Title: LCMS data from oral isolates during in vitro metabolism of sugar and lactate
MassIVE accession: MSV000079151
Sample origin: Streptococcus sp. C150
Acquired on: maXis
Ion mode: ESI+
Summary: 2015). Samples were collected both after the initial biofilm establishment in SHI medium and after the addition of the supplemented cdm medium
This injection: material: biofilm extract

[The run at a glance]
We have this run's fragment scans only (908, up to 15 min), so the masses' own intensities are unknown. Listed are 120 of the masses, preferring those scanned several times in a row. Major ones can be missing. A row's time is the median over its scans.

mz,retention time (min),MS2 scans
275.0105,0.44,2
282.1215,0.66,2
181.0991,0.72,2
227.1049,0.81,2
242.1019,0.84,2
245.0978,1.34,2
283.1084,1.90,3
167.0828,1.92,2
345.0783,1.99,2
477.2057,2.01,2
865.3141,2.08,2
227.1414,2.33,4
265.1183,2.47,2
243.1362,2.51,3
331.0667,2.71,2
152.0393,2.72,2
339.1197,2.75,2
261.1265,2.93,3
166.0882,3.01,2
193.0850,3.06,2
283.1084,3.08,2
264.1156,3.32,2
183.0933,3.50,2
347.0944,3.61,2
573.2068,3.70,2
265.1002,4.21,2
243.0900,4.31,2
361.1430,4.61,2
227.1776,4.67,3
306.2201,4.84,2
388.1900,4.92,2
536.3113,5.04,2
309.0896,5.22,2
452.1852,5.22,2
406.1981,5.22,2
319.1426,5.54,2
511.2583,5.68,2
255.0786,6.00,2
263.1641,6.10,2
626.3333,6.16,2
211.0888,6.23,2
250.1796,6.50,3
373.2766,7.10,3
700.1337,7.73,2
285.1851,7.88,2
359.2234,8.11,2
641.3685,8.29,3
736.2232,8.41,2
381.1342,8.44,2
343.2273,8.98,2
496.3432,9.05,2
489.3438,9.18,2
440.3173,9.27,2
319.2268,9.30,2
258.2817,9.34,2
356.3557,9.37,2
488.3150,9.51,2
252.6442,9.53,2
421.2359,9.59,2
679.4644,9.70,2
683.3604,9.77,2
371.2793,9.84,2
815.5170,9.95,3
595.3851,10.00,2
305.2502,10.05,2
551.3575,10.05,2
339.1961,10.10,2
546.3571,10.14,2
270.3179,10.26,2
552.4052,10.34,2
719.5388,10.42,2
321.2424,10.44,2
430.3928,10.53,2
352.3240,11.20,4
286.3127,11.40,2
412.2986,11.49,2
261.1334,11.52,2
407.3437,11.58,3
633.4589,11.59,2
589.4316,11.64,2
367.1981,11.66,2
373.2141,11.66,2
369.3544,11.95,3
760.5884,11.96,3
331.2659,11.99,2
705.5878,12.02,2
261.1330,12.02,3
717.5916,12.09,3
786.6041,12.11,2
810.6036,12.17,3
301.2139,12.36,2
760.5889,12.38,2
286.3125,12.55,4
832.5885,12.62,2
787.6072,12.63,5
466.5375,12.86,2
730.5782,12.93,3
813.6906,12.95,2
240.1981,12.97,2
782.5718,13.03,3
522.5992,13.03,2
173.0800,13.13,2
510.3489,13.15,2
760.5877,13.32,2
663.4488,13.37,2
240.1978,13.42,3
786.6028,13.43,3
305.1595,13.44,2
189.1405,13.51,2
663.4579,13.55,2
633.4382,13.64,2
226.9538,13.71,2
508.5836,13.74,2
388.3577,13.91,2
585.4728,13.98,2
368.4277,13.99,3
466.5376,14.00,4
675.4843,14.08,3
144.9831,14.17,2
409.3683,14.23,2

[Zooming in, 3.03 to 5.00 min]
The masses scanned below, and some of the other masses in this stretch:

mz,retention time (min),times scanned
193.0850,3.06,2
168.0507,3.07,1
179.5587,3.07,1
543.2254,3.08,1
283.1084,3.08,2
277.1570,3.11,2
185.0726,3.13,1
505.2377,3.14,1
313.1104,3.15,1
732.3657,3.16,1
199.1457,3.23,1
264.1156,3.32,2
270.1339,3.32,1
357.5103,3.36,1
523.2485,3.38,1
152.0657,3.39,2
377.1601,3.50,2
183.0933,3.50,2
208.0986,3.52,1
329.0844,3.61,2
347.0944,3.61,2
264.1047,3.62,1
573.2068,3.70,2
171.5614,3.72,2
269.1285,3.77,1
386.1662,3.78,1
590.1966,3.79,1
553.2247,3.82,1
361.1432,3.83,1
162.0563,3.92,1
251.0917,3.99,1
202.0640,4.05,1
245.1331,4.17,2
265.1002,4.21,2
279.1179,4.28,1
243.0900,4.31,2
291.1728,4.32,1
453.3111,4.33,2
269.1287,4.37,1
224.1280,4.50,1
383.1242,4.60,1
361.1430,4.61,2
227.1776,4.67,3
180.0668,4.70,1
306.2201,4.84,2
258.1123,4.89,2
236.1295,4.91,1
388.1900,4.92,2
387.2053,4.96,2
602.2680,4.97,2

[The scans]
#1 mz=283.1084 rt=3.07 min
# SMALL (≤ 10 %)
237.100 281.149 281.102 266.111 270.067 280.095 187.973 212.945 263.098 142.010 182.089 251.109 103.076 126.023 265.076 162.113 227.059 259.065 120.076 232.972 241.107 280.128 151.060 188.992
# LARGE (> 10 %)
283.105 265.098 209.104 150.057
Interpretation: Tentative composition C16H15N2O3+.

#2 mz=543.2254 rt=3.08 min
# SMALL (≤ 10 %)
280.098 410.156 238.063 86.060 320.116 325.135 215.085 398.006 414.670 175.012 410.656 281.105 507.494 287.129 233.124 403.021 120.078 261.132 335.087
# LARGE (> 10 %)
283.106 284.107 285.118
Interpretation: Composition C28H32N4NaO6+; not identified further.
Peaks: 280.098 C17H14NO3+

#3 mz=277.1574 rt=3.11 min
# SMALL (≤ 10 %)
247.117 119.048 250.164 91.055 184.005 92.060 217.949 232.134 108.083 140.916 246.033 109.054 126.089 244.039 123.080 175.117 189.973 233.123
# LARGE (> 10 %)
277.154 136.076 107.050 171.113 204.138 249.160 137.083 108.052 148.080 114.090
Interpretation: Tentatively Cyclo(Tyr-Leu), CC(C)CC1NC(=O)C(Cc2ccc(O)cc2)NC1=O or a related isomer (C15H20N2O3, [M+H]+). Class: Carboxylic acids and derivatives.
Peaks: 277.154 C15H21N2O3+ precursor; 249.160 C14H21N2O2+ loss of CO; 232.134 C14H18NO2+ loss of CH3NO; 204.138 C13H18NO+ loss of C2H3NO2; 171.113 C8H15N2O2+; 136.076 C8H10NO+; 126.089 C7H12NO+; 123.080 C8H11O+; 119.048 C8H7O+; 114.090 C6H12NO+; 107.050 C7H7O+; 91.055 C7H7+

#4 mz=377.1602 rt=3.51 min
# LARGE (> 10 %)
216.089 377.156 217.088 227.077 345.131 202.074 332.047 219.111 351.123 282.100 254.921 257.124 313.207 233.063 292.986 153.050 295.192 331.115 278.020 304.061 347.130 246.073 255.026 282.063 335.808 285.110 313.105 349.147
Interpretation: Tentatively COC(=O)NC(CCc1c(C)nc2n(C)c3nc[nH]c3c(=O)n12)C(=O)OC (C16H20N6O5, [M+H]+). A better scan would help confirm this.
Peaks: 377.156 C16H21N6O5+ precursor; 345.131 C15H17N6O4+ loss of CH4O; 331.115 C14H15N6O4+ loss of C2H6O; 313.105 C14H13N6O3+; 285.110 C13H13N6O2+ loss of C3H8O3; 282.100 C14H12N5O2+; 282.063 C13H8N5O3+; 257.124 C10H17N4O4+; 246.073 C13H12NO4+; 227.077 C8H11N4O4+; 219.111 C12H15N2O2+
Possible structures for C16H20N6O5 [M+H]+ (probability): COC(=O)NC(CCc1c(C)nc2n(C)c3nc[nH]c3c(=O)n12)C(=O)OC, p=62%; other, p=38%

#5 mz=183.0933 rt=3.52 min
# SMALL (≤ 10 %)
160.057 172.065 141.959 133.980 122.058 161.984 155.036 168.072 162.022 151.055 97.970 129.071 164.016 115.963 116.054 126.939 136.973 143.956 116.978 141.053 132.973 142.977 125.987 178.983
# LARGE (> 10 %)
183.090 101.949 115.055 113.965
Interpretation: Tentative composition C12H11N2+. A better scan would help confirm this.

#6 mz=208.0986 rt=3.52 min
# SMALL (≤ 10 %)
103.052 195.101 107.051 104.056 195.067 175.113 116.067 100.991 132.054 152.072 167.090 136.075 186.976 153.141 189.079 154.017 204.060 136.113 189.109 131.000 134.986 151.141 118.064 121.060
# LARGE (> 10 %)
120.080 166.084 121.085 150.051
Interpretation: Likely formula C11H13NO3 ([M+H]+, ion C11H14NO3+). Class: Carboxylic acids and derivatives.
Peaks: 166.084 C9H12NO2+ loss of C2H2O; 152.072 C8H10NO2+ loss of C3H4O; 136.113 C9H14N+ loss of C2O3; 136.075 C8H10NO+ loss of C3H4O2; 120.080 C8H10N+ loss of C3H4O3; 118.064 C8H8N+ loss of C3H6O3; 103.052 C8H7+
Possible structures for C11H13NO3 [M+H]+ (probability): N-acetylphenylalanine, CC(=O)NC(Cc1ccccc1)C(=O)O, p=25%; other, p=75%

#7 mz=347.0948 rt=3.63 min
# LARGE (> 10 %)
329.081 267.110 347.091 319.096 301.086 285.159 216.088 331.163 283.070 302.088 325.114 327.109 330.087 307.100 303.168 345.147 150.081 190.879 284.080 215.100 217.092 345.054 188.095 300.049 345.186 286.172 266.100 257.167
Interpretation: Tentative composition C21H15O5+. A better scan would help confirm this. Much of the strong signal is not assigned to this ion.

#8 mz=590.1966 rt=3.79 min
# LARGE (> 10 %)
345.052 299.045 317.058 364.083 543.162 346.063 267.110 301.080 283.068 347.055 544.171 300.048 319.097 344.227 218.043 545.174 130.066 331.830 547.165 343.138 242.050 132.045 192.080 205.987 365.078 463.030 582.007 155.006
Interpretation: Losses from the precursor: CH3NO to 545.174.

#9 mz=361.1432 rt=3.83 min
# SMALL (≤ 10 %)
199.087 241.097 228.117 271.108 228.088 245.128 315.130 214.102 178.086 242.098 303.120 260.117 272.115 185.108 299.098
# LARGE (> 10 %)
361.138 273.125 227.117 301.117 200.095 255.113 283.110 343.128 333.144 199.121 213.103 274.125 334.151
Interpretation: Likely formula C18H20N2O6 ([M+H]+, ion C18H21N2O6+).
Peaks: 361.138 C18H21N2O6+ precursor; 343.128 C18H19N2O5+ loss of H2O; 333.144 C17H21N2O5+ loss of CO; 315.130 C17H19N2O4+ loss of CH2O2; 301.117 C16H17N2O4+ loss of C2H4O2; 283.110 C16H15N2O3+ loss of C2H6O3; 273.125 C15H17N2O3+ loss of C3H4O3; 271.108 C15H15N2O3+ loss of C3H6O3; 255.113 C15H15N2O2+; 245.128 C14H17N2O2+; 241.097 C14H13N2O2+; 228.088 C10H14NO5+; 227.117 C14H15N2O+; 213.103 C13H13N2O+; 199.121 C13H15N2+; 199.087 C12H11N2O+; 185.108 C12H13N2+; 178.086 C10H12NO2+

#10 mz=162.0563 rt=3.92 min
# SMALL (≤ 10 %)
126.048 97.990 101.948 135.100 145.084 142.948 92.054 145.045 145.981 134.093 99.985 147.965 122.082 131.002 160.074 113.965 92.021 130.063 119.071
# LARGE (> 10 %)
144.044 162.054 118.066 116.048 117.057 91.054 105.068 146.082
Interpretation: Likely formula C9H7NO2 ([M+H]+, ion C9H8NO2+).
Peaks: 162.054 C9H8NO2+ precursor; 144.044 C9H6NO+ loss of H2O; 118.066 C8H8N+ loss of CO2; 116.048 C8H6N+ loss of CH2O2; 91.054 C7H7+ loss of C2HNO2
Possible structures for C9H7NO2 [M+H]+ (probability): 1H-cyclopenta[b]pyridine-7-carboxylic acid, O=C(O)c1ccc2ccc[nH]c1-2, p=10%; 1H-cyclopenta[b]pyridine-4-carboxylic acid, O=C(O)c1cc[nH]c2cccc1-2, p=4%; other, p=86%

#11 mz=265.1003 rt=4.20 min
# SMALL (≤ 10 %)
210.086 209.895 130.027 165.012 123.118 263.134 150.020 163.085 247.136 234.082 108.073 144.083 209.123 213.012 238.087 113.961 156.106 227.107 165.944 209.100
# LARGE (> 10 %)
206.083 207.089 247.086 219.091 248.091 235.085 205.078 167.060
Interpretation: Tentative composition C16H13N2O2+.
Peaks: 247.086 C16H11N2O+ loss of H2O; 238.087 C15H12NO2+ loss of HCN; 235.085 C15H11N2O+ loss of CH2O; 219.091 C15H11N2+ loss of CH2O2; 205.078 C14H9N2+ loss of C2H4O2; 167.060 C11H7N2+ loss of C5H6O2
Possible structures for C16H12N2O2 [M+H]+ (probability): Perlolyrine, OCc1ccc(-c2nccc3c2[nH]c2ccccc23)o1, p=49%; other, p=51%

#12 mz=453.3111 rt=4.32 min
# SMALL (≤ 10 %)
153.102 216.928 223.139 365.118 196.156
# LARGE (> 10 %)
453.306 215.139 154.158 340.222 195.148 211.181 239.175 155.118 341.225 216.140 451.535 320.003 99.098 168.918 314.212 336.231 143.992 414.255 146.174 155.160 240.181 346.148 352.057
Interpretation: Candidate ion formulas, none certain: C28H41N2O3+, score 0.78; C23H41N4O5+, score 0.19. The first would be C28H40N2O3 as [M+H]+. Under C28H41N2O3+: peaks explained: 340.222 C22H30NO2+, 336.231 C23H30NO+, 314.212 C20H28NO2+, 239.175 C13H23N2O2+, 216.140 C14H18NO+, 215.139 C10H19N2O3+, 211.181 C12H23N2O+, 195.148 C11H19N2O+, 155.118 C8H15N2O+, 154.158 C10H20N+, 153.102 C8H13N2O+.

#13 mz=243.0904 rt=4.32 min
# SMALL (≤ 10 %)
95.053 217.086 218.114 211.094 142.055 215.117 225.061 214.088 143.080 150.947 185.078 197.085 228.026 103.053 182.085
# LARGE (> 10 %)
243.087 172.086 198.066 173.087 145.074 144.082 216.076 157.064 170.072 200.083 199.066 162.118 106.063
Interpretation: Tentatively lumichrome, Cc1cc2nc3[nH]c(=O)[nH]c(=O)c3nc2cc1C (C12H10N4O2, [M+H]+).

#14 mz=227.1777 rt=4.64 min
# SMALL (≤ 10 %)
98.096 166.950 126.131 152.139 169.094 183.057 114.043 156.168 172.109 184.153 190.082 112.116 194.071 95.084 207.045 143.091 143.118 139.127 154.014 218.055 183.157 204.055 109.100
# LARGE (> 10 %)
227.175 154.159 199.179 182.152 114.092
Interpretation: Tentative composition C12H23N2O2+.
Peaks: 227.175 C12H23N2O2+ precursor; 199.179 C11H23N2O+ loss of CO; 182.152 C11H20NO+ loss of CH3NO; 154.159 C10H20N+ loss of C2H3NO2; 143.118 C7H15N2O+ loss of C5H8O; 114.092 C6H12NO+; 109.100 C8H13+; 98.096 C6H12N+; 95.084 C7H11+
Possible structures for C12H22N2O2 [M+H]+ (probability): Cyclo(L-leucyl-leucyl), CC(C)CC1NC(=O)C(CC(C)C)NC1=O, p=24%; Cyclo-(Leu-Ile), CCC(C)C1N=C(O)C(CC(C)C)N=C1O, p=4%; cyclo(L-isoleucyl-isoleucyl), CCC(C)C1NC(=O)C(C(C)CC)NC1=O, p=3%; other, p=69%

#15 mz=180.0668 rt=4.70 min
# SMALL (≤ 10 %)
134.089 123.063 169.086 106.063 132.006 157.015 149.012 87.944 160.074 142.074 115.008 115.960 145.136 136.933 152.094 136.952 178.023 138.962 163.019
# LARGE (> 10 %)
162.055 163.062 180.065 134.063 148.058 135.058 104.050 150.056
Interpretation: Likely formula C9H9NO3 ([M+H]+, ion C9H10NO3+).
Peaks: 180.065 C9H10NO3+ precursor; 162.055 C9H8NO2+ loss of H2O; 150.056 C8H8NO2+ loss of CH2O; 106.063 C7H8N+ loss of C2H2O3; 104.050 C7H6N+ loss of C2H4O3
Possible structures for C9H9NO3 [M+H]+ (probability): Adrenochrome, CN1CC(O)C2=CC(=O)C(=O)C=C21, p=24%; 3-(3-amino-4-hydroxyphenyl)prop-2-enoic acid, Nc1cc(C=CC(=O)O)ccc1O, p=3%; other, p=73%

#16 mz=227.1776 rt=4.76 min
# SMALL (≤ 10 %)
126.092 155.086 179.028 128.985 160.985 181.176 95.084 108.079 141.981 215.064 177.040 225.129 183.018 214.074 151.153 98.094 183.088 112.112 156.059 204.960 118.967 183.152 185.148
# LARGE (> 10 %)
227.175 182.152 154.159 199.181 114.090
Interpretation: Composition C12H23N2O2+; not identified further. A better scan would help confirm this.

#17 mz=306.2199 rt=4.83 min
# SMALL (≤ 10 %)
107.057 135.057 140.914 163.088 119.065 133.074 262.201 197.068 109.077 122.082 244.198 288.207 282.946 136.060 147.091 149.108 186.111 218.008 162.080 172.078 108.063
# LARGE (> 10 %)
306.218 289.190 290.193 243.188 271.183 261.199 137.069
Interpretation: Losses from the precursor: NH3 to 289.190, H2O to 288.207, H2O + NH3 to 271.183, CH3NO to 261.199. By mass alone: 109.077 C6H9N2+.

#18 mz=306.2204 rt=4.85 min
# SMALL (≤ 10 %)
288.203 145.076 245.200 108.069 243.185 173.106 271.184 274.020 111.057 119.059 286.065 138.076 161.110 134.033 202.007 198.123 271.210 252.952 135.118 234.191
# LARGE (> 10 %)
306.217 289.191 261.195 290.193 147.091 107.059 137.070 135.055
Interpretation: Losses from the precursor: NH3 to 289.191, H2O + NH3 to 271.184, CH3NO to 261.195. By mass alone: 135.118 C10H15+.

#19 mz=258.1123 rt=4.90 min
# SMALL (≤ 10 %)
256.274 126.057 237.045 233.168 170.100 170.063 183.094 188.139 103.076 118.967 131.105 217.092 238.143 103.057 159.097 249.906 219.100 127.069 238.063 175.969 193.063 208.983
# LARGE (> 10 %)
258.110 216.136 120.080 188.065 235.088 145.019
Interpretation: Tentative composition C15H16NO3+. A better scan would help confirm this.

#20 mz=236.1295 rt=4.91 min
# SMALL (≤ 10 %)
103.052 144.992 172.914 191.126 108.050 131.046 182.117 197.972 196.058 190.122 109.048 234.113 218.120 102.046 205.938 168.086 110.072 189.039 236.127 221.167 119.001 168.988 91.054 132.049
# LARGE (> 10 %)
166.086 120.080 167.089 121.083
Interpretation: Likely Phe-C4:0, CCCC(=O)NC(Cc1ccccc1)C(=O)O or a close isomer (C13H17NO3, [M+H]+). Class: Carboxylic acids and derivatives. A better scan would help confirm this.
Peaks: 236.127 C13H18NO3+ precursor; 190.122 C12H16NO+ loss of CH2O2; 182.117 C10H16NO2+ loss of C3H2O; 166.086 C9H12NO2+ loss of C4H6O; 120.080 C8H10N+
Possible structures for C13H17NO3 [M+H]+ (probability): Phe-C4:0, CCCC(=O)NC(Cc1ccccc1)C(=O)O, p=48%; 2-(2-methylpropanoylamino)-3-phenylpropanoic acid, CC(C)C(=O)NC(Cc1ccccc1)C(=O)O, p=16%; other, p=36%

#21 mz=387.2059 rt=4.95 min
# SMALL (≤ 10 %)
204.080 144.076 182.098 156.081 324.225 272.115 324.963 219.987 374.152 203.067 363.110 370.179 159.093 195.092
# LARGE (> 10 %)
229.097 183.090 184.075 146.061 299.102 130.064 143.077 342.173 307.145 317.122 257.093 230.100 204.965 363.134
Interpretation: Candidate ion formulas, none certain: C20H27N4O4+, score 0.46; C17H31N4O4S+, score 0.31.

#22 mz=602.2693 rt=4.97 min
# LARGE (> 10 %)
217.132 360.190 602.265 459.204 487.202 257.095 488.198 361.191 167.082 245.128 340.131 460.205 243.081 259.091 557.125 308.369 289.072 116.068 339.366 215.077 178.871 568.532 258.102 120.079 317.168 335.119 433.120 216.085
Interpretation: Likely formula C29H39N5O7S ([M+H]+, ion C29H40N5O7S+). Class: Polypeptides. A better scan would help confirm this.
Peaks: 602.265 C29H40N5O7S+ precursor; 487.202 C24H31N4O5S+; 433.120 C19H21N4O6S+; 245.128 C14H17N2O2+; 217.132 C13H17N2O+; 215.077 C7H11N4O4+; 167.082 C8H11N2O2+; 120.079 C8H10N+
Possible structures for C29H39N5O7S [M+H]+ (probability): CSCCC(NC(=O)C1CCC(=O)N1)C(=O)N1CCCC1C(=O)NC(Cc1ccccc1)C(=O)N1CCCC1C(=O)O (in silico), p=19%; other, p=81%

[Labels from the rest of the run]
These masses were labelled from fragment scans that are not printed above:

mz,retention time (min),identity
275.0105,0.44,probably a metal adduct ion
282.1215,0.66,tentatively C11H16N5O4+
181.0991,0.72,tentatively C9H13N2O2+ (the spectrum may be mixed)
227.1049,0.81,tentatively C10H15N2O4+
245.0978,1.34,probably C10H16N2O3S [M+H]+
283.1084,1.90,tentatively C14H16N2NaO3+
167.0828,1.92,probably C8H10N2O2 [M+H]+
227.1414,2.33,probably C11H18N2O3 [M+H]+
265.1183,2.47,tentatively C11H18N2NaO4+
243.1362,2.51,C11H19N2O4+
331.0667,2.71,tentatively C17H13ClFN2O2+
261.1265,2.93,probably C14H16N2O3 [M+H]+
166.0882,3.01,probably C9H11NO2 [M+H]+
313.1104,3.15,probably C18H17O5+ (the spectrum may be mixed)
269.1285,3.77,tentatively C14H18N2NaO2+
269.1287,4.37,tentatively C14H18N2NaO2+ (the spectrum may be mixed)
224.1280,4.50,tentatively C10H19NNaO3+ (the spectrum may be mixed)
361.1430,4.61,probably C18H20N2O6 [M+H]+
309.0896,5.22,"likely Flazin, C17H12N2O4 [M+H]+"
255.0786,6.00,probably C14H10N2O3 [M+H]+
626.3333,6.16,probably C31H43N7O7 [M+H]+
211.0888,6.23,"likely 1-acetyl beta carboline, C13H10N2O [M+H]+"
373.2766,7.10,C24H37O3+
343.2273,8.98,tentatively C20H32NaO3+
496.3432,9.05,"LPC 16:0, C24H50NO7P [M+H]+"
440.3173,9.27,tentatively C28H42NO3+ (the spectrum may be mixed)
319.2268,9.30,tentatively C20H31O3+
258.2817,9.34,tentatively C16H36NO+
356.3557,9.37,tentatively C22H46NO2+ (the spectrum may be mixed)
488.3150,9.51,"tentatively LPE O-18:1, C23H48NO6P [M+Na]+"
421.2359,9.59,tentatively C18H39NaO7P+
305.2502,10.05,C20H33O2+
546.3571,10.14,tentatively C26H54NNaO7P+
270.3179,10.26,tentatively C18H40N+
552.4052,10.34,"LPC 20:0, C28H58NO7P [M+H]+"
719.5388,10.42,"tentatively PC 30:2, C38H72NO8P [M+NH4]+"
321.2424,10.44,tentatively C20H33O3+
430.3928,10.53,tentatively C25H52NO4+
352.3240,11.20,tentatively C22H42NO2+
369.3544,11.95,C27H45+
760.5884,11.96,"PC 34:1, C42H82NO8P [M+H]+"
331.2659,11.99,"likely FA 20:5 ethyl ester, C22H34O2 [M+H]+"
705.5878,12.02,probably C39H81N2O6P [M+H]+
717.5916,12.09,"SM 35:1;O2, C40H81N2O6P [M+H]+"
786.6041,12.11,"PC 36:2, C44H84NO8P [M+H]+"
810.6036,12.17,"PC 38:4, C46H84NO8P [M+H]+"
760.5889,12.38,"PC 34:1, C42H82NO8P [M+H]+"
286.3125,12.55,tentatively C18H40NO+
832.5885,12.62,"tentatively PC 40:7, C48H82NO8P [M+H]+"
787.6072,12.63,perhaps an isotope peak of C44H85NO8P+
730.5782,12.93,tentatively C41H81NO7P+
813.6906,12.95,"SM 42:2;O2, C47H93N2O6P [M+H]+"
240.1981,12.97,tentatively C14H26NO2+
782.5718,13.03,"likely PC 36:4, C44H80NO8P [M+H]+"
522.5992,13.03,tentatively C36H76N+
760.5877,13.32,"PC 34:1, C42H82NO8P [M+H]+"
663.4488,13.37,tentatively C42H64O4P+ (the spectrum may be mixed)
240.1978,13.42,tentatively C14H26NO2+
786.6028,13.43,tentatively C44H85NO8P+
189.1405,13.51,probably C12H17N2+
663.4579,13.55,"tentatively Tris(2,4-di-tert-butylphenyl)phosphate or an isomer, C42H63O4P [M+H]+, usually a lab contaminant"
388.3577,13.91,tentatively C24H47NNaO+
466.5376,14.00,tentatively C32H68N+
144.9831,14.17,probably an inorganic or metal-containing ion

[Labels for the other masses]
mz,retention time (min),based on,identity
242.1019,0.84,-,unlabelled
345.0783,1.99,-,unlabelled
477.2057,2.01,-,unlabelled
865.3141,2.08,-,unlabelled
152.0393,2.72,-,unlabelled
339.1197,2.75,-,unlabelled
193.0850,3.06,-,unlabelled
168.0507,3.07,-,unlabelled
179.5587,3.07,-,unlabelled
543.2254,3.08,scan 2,C28H32N4NaO6+
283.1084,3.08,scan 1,tentatively C16H15N2O3+
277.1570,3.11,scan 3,"tentatively Cyclo(Tyr-Leu) or an isomer, C15H20N2O3 [M+H]+"
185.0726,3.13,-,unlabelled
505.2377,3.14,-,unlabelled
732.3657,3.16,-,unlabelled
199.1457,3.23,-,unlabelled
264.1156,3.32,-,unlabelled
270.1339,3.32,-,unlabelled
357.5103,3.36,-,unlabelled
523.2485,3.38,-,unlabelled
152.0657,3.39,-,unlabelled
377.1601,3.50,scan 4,"tentatively COC(=O)NC(CCc1c(C)nc2n(C)c3nc[nH]c3c(=O)n12)C(=O)OC, C16H20N6O5 [M+H]+"
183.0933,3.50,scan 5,tentatively C12H11N2+
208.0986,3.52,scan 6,probably C11H13NO3 [M+H]+
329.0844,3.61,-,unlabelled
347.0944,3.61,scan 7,tentatively C21H15O5+ (the spectrum may be mixed)
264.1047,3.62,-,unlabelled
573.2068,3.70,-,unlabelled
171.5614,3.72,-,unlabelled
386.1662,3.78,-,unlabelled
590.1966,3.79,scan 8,unlabelled
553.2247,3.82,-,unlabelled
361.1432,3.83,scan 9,probably C18H20N2O6 [M+H]+
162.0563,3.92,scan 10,probably C9H7NO2 [M+H]+
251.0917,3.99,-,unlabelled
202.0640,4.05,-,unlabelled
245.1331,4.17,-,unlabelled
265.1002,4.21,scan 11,tentatively C16H13N2O2+
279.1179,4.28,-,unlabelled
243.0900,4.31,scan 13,"tentatively lumichrome, C12H10N4O2 [M+H]+"
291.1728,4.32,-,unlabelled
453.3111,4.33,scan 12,unlabelled
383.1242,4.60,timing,probably [M+Na]+ of the molecule that gives 361.1430 (C18H20N2O6)
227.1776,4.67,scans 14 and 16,tentatively C12H23N2O2+
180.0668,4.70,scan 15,probably C9H9NO3 [M+H]+
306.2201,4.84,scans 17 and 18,unlabelled
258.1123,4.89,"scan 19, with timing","tentatively C15H16NO3+, though it may just be [M+Na]+ of the molecule that gives 236.1295 (likely Phe-C4:0 or an isomer)"
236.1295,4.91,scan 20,"likely Phe-C4:0 or an isomer, C13H17NO3 [M+H]+"
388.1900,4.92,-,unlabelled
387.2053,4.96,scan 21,unlabelled
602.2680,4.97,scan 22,probably C29H39N5O7S [M+H]+
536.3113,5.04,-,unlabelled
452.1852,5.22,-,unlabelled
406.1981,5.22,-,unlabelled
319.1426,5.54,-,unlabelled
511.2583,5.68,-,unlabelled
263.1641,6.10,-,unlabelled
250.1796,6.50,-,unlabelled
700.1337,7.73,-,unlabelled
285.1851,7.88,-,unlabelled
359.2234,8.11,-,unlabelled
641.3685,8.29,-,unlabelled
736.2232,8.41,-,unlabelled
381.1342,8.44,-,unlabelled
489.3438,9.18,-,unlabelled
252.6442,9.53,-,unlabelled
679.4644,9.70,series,"likely an ethoxylated polymer, in a series with steps of C2H4O"
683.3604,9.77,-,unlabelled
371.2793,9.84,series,"likely an ethoxylated polymer, in a series with steps of C2H4O"
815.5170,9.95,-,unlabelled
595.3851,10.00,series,"likely an ethoxylated polymer, in a series with steps of C2H4O"
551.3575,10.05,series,"likely an ethoxylated polymer, in a series with steps of C2H4O"
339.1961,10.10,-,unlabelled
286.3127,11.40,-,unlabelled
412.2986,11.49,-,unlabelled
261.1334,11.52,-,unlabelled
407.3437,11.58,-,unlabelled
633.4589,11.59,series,"likely an ethoxylated polymer, in a series with steps of C2H4O"
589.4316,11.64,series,"likely an ethoxylated polymer, in a series with steps of C2H4O"
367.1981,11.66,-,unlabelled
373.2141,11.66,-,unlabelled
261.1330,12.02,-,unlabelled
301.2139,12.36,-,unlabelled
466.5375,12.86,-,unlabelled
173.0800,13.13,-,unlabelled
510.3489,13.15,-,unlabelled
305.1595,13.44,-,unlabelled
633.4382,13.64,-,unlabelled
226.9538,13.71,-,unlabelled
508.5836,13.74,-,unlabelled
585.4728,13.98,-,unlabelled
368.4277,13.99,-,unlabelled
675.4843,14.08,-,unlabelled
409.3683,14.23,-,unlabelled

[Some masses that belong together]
- At 4.61 min, 2 masses probably come from one molecule, C18H20N2O6: 361.1430 [M+H]+ and 383.1242 [M+Na]+.